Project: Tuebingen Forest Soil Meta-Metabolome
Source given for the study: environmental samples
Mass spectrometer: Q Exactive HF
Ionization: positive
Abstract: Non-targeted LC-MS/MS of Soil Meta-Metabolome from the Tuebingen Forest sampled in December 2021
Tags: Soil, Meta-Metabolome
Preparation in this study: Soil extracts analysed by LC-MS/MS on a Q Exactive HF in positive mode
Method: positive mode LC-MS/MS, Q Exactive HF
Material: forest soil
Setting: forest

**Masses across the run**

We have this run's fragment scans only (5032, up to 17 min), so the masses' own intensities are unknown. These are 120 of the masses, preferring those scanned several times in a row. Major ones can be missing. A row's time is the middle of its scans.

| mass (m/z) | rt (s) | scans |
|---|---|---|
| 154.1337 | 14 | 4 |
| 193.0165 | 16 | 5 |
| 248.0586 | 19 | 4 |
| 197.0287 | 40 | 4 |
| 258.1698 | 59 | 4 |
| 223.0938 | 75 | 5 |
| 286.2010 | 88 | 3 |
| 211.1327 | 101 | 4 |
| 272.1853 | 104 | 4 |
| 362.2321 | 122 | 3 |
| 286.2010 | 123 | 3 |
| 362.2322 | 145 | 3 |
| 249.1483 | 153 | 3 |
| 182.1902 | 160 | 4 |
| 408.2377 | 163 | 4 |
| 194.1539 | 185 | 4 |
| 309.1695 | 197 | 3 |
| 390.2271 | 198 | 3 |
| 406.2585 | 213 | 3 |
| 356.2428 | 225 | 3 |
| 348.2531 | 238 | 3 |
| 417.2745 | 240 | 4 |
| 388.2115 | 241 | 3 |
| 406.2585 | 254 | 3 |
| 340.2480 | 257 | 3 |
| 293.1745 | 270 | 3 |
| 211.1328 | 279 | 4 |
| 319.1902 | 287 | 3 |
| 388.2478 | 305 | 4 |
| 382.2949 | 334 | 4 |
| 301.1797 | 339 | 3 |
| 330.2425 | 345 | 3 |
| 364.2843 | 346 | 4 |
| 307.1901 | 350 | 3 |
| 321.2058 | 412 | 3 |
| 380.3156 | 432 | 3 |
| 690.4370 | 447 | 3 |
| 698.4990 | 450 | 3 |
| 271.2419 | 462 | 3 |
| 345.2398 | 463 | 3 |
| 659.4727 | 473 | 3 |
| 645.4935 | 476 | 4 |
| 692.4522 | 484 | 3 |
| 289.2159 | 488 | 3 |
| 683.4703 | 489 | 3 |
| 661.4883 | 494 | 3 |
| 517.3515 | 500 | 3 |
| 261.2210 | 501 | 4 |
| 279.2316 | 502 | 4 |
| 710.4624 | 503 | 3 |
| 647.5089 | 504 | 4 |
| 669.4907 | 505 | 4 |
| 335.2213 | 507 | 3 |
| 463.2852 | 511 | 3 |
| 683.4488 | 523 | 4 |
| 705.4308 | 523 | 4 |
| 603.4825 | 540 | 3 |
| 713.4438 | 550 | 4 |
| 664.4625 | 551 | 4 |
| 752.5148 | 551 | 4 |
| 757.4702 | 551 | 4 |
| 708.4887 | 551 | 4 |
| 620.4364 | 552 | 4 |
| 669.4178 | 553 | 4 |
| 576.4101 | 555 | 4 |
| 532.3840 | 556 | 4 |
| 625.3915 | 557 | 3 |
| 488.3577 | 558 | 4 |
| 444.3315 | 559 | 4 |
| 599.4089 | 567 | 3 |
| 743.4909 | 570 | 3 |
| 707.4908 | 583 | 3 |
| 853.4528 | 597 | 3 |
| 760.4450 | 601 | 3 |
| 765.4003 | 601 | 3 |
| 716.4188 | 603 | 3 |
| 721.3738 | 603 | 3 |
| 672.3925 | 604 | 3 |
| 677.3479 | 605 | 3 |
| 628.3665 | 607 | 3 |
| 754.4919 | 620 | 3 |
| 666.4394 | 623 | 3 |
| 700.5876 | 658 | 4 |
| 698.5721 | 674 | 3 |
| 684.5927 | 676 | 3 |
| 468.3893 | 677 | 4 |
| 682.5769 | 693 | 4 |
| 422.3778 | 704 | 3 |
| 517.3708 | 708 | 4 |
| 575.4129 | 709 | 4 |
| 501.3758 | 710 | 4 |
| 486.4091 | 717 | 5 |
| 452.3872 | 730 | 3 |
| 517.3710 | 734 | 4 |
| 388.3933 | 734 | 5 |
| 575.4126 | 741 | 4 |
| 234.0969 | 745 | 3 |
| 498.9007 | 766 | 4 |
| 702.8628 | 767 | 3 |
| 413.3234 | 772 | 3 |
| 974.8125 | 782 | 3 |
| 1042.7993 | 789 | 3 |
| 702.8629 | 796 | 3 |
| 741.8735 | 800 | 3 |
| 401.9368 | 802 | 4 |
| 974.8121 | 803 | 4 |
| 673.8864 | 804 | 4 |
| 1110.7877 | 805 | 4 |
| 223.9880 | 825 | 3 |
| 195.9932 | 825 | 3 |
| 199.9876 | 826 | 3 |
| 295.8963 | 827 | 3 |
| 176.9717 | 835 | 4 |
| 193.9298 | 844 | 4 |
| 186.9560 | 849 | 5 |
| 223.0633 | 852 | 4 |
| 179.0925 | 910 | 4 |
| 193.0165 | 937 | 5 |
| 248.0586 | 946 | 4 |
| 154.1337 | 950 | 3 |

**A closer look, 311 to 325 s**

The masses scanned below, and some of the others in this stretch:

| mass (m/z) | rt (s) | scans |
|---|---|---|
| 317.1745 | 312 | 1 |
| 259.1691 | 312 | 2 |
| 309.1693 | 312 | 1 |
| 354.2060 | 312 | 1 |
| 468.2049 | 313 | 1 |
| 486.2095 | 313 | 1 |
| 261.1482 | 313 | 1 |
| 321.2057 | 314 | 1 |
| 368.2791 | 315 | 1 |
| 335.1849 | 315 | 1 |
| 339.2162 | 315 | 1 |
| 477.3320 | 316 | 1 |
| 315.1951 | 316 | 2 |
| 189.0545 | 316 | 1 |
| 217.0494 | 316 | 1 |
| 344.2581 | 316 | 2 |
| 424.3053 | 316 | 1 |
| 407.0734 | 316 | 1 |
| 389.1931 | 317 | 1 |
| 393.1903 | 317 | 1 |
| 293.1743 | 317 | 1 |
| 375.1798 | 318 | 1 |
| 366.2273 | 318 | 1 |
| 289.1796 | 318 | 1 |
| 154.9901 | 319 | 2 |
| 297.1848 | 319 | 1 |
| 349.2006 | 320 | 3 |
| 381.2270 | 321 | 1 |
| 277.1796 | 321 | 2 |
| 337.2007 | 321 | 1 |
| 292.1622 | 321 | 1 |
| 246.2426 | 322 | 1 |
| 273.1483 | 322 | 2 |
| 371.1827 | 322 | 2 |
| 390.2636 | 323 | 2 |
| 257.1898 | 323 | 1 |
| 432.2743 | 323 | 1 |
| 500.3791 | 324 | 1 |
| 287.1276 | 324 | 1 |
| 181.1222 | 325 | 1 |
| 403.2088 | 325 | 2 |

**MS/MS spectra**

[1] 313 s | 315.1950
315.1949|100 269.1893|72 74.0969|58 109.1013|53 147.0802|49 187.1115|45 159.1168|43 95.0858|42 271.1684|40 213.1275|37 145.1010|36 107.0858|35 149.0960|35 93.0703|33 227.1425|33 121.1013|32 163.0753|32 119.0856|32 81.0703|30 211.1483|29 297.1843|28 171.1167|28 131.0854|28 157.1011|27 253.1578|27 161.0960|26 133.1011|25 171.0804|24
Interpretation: Ion formula C20H27O3+; adduct and structure open. Confidence 1.00.
Fragment ions: 81.0703 C6H9+; 93.0703 C7H9+; 95.0858 C7H11+; 107.0858 C8H11+; 109.1013 C8H13+; 119.0856 C9H11+; 161.0960 C11H13O+; 163.0753 C10H11O2+; 171.0804 C12H11O+; 187.1115 C13H15O+; 211.1483 C16H19+; 213.1275 C15H17O+; 227.1425 C16H19O+ (C4H8O2 lost); 297.1843 C20H25O2+ (H2O lost); 315.1949 C20H27O3+ precursor

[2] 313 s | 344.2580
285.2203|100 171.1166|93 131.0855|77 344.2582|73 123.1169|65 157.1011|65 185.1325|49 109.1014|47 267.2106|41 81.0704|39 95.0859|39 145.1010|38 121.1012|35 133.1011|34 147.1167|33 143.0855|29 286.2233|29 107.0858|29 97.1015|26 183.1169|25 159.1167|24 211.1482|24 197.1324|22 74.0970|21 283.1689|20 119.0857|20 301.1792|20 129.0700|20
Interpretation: Ion formula C22H34NO2+; adduct and structure open. Confidence 0.98.
Fragment ions: 74.0970 C4H12N+; 81.0704 C6H9+; 95.0859 C7H11+; 97.1015 C7H13+; 107.0858 C8H11+; 109.1014 C8H13+; 119.0857 C9H11+; 129.0700 C10H9+; 143.0855 C11H11+; 183.1169 C14H15+; 185.1325 C14H17+; 197.1324 C15H17+; 211.1482 C16H19+; 267.2106 C20H27+ (C2H7NO2 lost); 344.2582 C22H34NO2+ precursor

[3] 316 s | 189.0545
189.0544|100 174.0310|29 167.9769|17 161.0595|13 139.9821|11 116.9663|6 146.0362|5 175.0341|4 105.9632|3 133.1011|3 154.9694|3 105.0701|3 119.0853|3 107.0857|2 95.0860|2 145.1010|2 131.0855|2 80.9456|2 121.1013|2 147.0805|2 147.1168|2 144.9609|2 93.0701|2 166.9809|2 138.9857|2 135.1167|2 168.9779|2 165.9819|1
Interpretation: Ion formula C11H9O3+; adduct and structure open.

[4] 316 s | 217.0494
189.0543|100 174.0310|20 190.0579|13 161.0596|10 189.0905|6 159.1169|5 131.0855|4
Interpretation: Best ion formula, uncertain: C12H9O4+. The call may need more than this one scan. Confidence 0.84.
Fragment ions: 161.0596 C10H9O2+ (C2O2 lost); 174.0310 C10H6O3+•; 189.0543 C11H9O3+ (CO lost)

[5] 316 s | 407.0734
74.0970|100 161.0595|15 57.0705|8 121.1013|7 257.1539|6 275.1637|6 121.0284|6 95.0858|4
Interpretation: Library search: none. No confident formula. By mass alone: 74.0970 C4H12N+.

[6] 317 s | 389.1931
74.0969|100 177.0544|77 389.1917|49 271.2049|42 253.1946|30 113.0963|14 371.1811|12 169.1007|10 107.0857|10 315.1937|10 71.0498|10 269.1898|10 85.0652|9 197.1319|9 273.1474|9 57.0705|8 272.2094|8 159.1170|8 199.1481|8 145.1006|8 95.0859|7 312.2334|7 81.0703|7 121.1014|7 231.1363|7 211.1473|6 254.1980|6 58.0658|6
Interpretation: C20H30NaO6+; most likely C20H30O6 as [M+Na]+. No structure assigned.

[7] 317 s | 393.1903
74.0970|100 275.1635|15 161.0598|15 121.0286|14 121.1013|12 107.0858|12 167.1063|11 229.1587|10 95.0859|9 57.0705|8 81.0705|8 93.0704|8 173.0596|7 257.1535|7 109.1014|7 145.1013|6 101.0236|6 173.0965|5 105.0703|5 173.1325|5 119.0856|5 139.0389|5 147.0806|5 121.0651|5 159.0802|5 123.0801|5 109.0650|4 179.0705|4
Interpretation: Best ion formula, uncertain: C21H29O7+. This ion alone may not settle the call.

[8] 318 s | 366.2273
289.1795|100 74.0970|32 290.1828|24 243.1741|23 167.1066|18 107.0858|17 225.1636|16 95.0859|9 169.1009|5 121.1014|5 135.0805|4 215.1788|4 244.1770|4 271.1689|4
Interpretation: Ion formula C20H32NO5+; adduct and structure open. Confidence 1.00.
Fragment ions: 95.0859 C7H11+; 107.0858 C8H11+; 135.0805 C9H11O+; 167.1066 C10H15O2+; 169.1009 C13H13+; 215.1788 C16H23+; 225.1636 C17H21+; 243.1741 C17H23O+; 271.1689 C18H23O2+; 289.1795 C18H25O3+ (C2H7NO2 lost)

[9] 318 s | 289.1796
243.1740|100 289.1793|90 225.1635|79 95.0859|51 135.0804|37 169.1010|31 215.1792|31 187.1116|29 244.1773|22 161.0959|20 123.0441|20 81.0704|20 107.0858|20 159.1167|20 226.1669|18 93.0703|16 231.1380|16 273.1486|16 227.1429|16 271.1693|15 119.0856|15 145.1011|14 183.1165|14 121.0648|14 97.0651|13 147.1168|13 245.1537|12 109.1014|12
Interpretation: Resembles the [M+H-H2O]+ spectrum of 7-hydroxy-1,4a-dimethyl-9-oxo-7-propan-2-yl-2,3,4,4b,5,6,10,10a-octahydrophenanthrene-1-carboxylic acid (CC(C)C1(O)C=C2C(=O)CC3C(C)(C(=O)O)CCCC3(C)C2CC1, m/z 317.2111); the precursor differs by -C2H4. Ion formula C18H25O3+. Treat the relationship as a lead only.
Fragment ions: 81.0704 C6H9+; 93.0703 C7H9+; 95.0859 C7H11+; 97.0651 C6H9O+; 107.0858 C8H11+; 109.1014 C8H13+; 119.0856 C9H11+; 121.0648 C8H9O+; 135.0804 C9H11O+; 161.0959 C11H13O+; 169.1010 C13H13+; 183.1165 C14H15+; 187.1116 C13H15O+; 215.1792 C16H23+ (C2H2O3 lost); 225.1635 C17H21+ (CH2O2 + H2O lost); 243.1740 C17H23O+ (CH2O2 lost); 271.1693 C18H23O2+ (H2O lost); 289.1793 C18H25O3+ precursor

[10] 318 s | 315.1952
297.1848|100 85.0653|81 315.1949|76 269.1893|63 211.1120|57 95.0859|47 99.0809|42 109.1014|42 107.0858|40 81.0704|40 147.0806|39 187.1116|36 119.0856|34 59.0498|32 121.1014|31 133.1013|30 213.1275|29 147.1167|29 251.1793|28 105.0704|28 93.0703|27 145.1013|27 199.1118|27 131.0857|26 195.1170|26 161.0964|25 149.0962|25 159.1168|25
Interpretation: Ion formula C20H27O3+; adduct and structure open. Confidence 1.00.
Candidates, with the chance of each: CC(C)(O)c1ccc2c(c1)C(O)CC1C(C)(C(=O)O)CCCC21C as [M+H-H2O]+, p=0.07; Kahweol, CC12C=Cc3occc3C1CCC13CC(CCC12)C(O)(CO)C3 as [M+H]+, p=0.06; C=C(CO)c1ccc2c(c1)CCC1C(C)(C(=O)O)CCCC21C as [M+H]+, p=0.03; other, p=0.84
Fragment ions: 59.0498 C3H7O+; 81.0704 C6H9+; 85.0653 C5H9O+; 93.0703 C7H9+; 95.0859 C7H11+; 99.0809 C6H11O+; 105.0704 C8H9+; 107.0858 C8H11+; 109.1014 C8H13+; 119.0856 C9H11+; 161.0964 C11H13O+; 187.1116 C13H15O+; 195.1170 C15H15+; 199.1118 C14H15O+; 211.1120 C15H15O+; 213.1275 C15H17O+; 251.1793 C19H23+ (CH2O2 + H2O lost); 297.1848 C20H25O2+ (H2O lost); 315.1949 C20H27O3+ precursor

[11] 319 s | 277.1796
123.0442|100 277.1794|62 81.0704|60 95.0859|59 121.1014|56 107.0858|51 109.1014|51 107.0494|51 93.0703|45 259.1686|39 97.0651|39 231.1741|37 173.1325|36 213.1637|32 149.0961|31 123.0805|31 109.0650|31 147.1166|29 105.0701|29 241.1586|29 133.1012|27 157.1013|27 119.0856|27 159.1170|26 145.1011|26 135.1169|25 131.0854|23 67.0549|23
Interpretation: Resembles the [M+H-2H2O]+ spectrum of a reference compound (CC1CCC2(CO)C(C(=O)O)=CCCC2C1(C)CCC(CO)CCO, m/z 319.2268); the precursor differs by -C3H6. That gives C17H25O3+. The formula is firmer than the structure.
Fragment ions: 67.0549 C5H7+; 81.0704 C6H9+; 93.0703 C7H9+; 95.0859 C7H11+; 97.0651 C6H9O+; 105.0701 C8H9+; 107.0858 C8H11+; 109.1014 C8H13+; 119.0856 C9H11+; 213.1637 C16H21+ (CH2O2 + H2O lost); 231.1741 C16H23O+ (CH2O2 lost); 241.1586 C17H21O+ (2 H2O lost); 259.1686 C17H23O2+ (H2O lost); 277.1794 C17H25O3+ precursor

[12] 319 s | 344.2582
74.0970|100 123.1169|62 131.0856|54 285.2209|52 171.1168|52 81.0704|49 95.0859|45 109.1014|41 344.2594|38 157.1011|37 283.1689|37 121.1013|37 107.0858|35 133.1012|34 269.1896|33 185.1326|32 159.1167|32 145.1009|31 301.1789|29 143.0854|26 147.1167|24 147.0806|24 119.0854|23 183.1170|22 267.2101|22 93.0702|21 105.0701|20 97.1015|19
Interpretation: Ion formula C22H34NO2+; adduct and structure open. Confidence 0.98.
Fragment ions: 74.0970 C4H12N+; 81.0704 C6H9+; 93.0702 C7H9+; 95.0859 C7H11+; 97.1015 C7H13+; 105.0701 C8H9+; 107.0858 C8H11+; 109.1014 C8H13+; 119.0854 C9H11+; 143.0854 C11H11+; 183.1170 C14H15+; 185.1326 C14H17+; 267.2101 C20H27+ (C2H7NO2 lost); 269.1896 C19H25O+ (C3H9NO lost); 285.2209 C20H29O+ (C2H5NO lost); 344.2594 C22H34NO2+ precursor

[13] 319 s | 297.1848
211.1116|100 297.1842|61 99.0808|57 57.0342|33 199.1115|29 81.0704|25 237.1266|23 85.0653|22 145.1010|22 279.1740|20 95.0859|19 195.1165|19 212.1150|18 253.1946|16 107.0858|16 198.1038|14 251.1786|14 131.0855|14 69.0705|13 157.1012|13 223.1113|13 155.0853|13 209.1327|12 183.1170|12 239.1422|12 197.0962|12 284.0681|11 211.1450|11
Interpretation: Ion formula C20H25O2+; adduct and structure open. Confidence 1.00.
Fragment ions: 57.0342 C3H5O+; 69.0705 C5H9+; 81.0704 C6H9+; 85.0653 C5H9O+; 95.0859 C7H11+; 99.0808 C6H11O+; 107.0858 C8H11+; 155.0853 C12H11+; 183.1170 C14H15+; 195.1165 C15H15+; 197.0962 C14H13O+; 198.1038 C14H14O+•; 199.1115 C14H15O+ (C6H10O lost); 209.1327 C16H17+ (C4H8O2 lost); 211.1116 C15H15O+ (C5H10O lost); 223.1113 C16H15O+ (C4H10O lost); 253.1946 C19H25+ (CO2 lost); 279.1740 C20H23O+ (H2O lost); 297.1842 C20H25O2+ precursor

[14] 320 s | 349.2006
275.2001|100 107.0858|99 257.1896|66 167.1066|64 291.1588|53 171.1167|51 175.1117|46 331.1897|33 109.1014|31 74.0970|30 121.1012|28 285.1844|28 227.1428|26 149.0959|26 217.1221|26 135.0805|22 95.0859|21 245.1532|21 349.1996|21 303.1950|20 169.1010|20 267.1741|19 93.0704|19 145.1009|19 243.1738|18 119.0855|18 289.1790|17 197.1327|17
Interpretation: Ion formula C20H29O5+; adduct and structure open. Confidence 1.00.
Fragment ions: 93.0704 C7H9+; 95.0859 C7H11+; 107.0858 C8H11+; 109.1014 C8H13+; 119.0855 C9H11+; 135.0805 C9H11O+; 167.1066 C10H15O2+; 169.1010 C13H13+; 175.1117 C12H15O+; 197.1327 C15H17+; 217.1221 C14H17O2+; 227.1428 C16H19O+; 243.1738 C17H23O+; 245.1532 C16H21O2+; 257.1896 C18H25O+ (C2H4O4 lost); 267.1741 C19H23O+; 275.2001 C18H27O2+ (C2H2O3 lost); 285.1844 C19H25O2+ (CH2O2 + H2O lost); 291.1588 C17H23O4+ (C3H6O lost); 303.1950 C19H27O3+ (CH2O2 lost); 349.1996 C20H29O5+ precursor

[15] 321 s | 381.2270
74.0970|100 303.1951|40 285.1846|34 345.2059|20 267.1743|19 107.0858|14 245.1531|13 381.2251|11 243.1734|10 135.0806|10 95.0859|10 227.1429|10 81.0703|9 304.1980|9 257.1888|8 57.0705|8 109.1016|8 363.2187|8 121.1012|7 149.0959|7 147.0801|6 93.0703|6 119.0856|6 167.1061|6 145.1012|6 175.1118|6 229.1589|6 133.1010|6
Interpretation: C21H33O6+; most likely C21H32O6 as [M+H]+. No structure assigned. Confidence 0.79.
Fragment ions: 57.0705 C4H9+; 81.0703 C6H9+; 93.0703 C7H9+; 95.0859 C7H11+; 107.0858 C8H11+; 109.1016 C8H13+; 119.0856 C9H11+; 135.0806 C9H11O+; 167.1061 C10H15O2+; 175.1118 C12H15O+; 229.1589 C16H21O+; 245.1531 C16H21O2+; 267.1743 C19H23O+; 285.1846 C19H25O2+; 303.1951 C19H27O3+ (C2H6O3 lost); 345.2059 C21H29O4+ (2 H2O lost); 381.2251 C21H33O6+ precursor

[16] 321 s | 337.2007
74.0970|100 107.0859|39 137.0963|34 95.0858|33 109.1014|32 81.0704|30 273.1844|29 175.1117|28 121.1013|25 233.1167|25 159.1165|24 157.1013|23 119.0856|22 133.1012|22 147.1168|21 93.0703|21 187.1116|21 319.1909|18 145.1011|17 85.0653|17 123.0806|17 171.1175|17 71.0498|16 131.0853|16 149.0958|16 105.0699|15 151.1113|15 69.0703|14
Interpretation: C19H29O5+; most likely C19H28O5 as [M+H]+. No structure assigned. Confidence 0.83.
Fragment ions: 69.0703 C5H9+; 71.0498 C4H7O+; 81.0704 C6H9+; 85.0653 C5H9O+; 93.0703 C7H9+; 95.0858 C7H11+; 105.0699 C8H9+; 107.0859 C8H11+; 109.1014 C8H13+; 119.0856 C9H11+; 123.0806 C8H11O+; 137.0963 C9H13O+; 151.1113 C10H15O+; 175.1117 C12H15O+; 187.1116 C13H15O+; 233.1167 C14H17O3+; 273.1844 C18H25O2+ (CH2O2 + H2O lost); 319.1909 C19H27O4+ (H2O lost)

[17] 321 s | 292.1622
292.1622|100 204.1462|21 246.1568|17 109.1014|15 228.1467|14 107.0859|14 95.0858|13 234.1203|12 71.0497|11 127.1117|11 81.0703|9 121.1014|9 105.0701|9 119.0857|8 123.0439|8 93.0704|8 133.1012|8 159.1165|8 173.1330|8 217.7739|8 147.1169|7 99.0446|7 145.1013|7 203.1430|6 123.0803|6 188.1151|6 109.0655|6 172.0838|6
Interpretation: Best ion formula, uncertain: C17H23O4+. The selected precursor is its M+1 isotope peak. Confidence 0.81.

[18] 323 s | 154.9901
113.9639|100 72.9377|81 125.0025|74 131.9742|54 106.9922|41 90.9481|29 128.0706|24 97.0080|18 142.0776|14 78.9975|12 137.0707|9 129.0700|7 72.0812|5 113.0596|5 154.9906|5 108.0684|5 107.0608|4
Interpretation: Likely iron adduct ion: FeC4H7N2O+. Confidence 0.90.

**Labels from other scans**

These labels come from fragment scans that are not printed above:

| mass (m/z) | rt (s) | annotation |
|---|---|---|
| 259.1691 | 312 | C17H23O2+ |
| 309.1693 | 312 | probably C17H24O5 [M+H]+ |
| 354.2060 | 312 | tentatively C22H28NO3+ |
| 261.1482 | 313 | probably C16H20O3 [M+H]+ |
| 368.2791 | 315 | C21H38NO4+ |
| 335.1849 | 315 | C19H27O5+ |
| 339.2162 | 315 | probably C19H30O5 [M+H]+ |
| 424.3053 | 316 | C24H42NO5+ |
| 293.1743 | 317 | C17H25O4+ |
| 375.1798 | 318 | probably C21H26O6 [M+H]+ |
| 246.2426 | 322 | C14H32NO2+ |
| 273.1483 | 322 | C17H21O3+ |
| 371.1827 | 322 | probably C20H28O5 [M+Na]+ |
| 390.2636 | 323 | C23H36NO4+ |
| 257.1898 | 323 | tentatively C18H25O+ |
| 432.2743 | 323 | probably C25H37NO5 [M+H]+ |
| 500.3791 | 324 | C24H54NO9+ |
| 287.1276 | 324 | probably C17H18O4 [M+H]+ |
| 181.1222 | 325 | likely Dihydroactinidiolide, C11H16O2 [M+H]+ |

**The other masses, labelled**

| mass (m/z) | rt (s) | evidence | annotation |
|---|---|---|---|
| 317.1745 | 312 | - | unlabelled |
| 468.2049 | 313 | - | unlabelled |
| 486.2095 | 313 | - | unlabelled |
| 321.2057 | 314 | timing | probably [M+H-H2O]+ of the molecule that gives 339.2162 (C19H30O5) |
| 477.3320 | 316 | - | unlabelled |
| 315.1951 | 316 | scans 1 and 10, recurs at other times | C20H27O3+ (perhaps background, or a peak's tail) |
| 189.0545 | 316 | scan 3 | probably C11H9O3+ |
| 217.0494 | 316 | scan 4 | tentatively C12H9O4+ |
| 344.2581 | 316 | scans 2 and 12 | C22H34NO2+ |
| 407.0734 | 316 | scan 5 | unlabelled |
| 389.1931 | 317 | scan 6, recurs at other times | probably C20H30O6 [M+Na]+ (perhaps background, or a peak's tail) |
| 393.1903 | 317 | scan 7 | tentatively C21H29O7+ |
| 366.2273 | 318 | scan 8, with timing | probably [M+NH4]+ of the molecule that gives 371.1827 (C20H28O5) |
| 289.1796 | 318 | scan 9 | C18H25O3+ |
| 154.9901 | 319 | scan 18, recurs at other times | probably an iron adduct ion (perhaps background, or a peak's tail) |
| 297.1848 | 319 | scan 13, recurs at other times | C20H25O2+ (perhaps background, or a peak's tail) |
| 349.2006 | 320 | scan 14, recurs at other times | C20H29O5+ (perhaps background, or a peak's tail) |
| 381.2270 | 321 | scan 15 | probably C21H32O6 [M+H]+ |
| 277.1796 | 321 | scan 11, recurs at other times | C17H25O3+ (perhaps background, or a peak's tail) |
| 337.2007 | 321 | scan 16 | probably C19H28O5 [M+H]+ |
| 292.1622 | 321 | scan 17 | perhaps an isotope peak of C17H23O4+ |
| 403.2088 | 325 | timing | probably [M+Na]+ of the molecule that gives 381.2270 (C21H32O6) |

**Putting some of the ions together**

- At 315 s, 2 masses probably come from one molecule, C19H30O5: 339.2162 [M+H]+ and 321.2057 [M+H-H2O]+.
- At 321 s, 2 masses probably come from one molecule, C21H32O6: 381.2270 [M+H]+ and 403.2088 [M+Na]+.
- At 322 s, 2 masses probably come from one molecule, C20H28O5: 371.1827 [M+Na]+ and 366.2273 [M+NH4]+.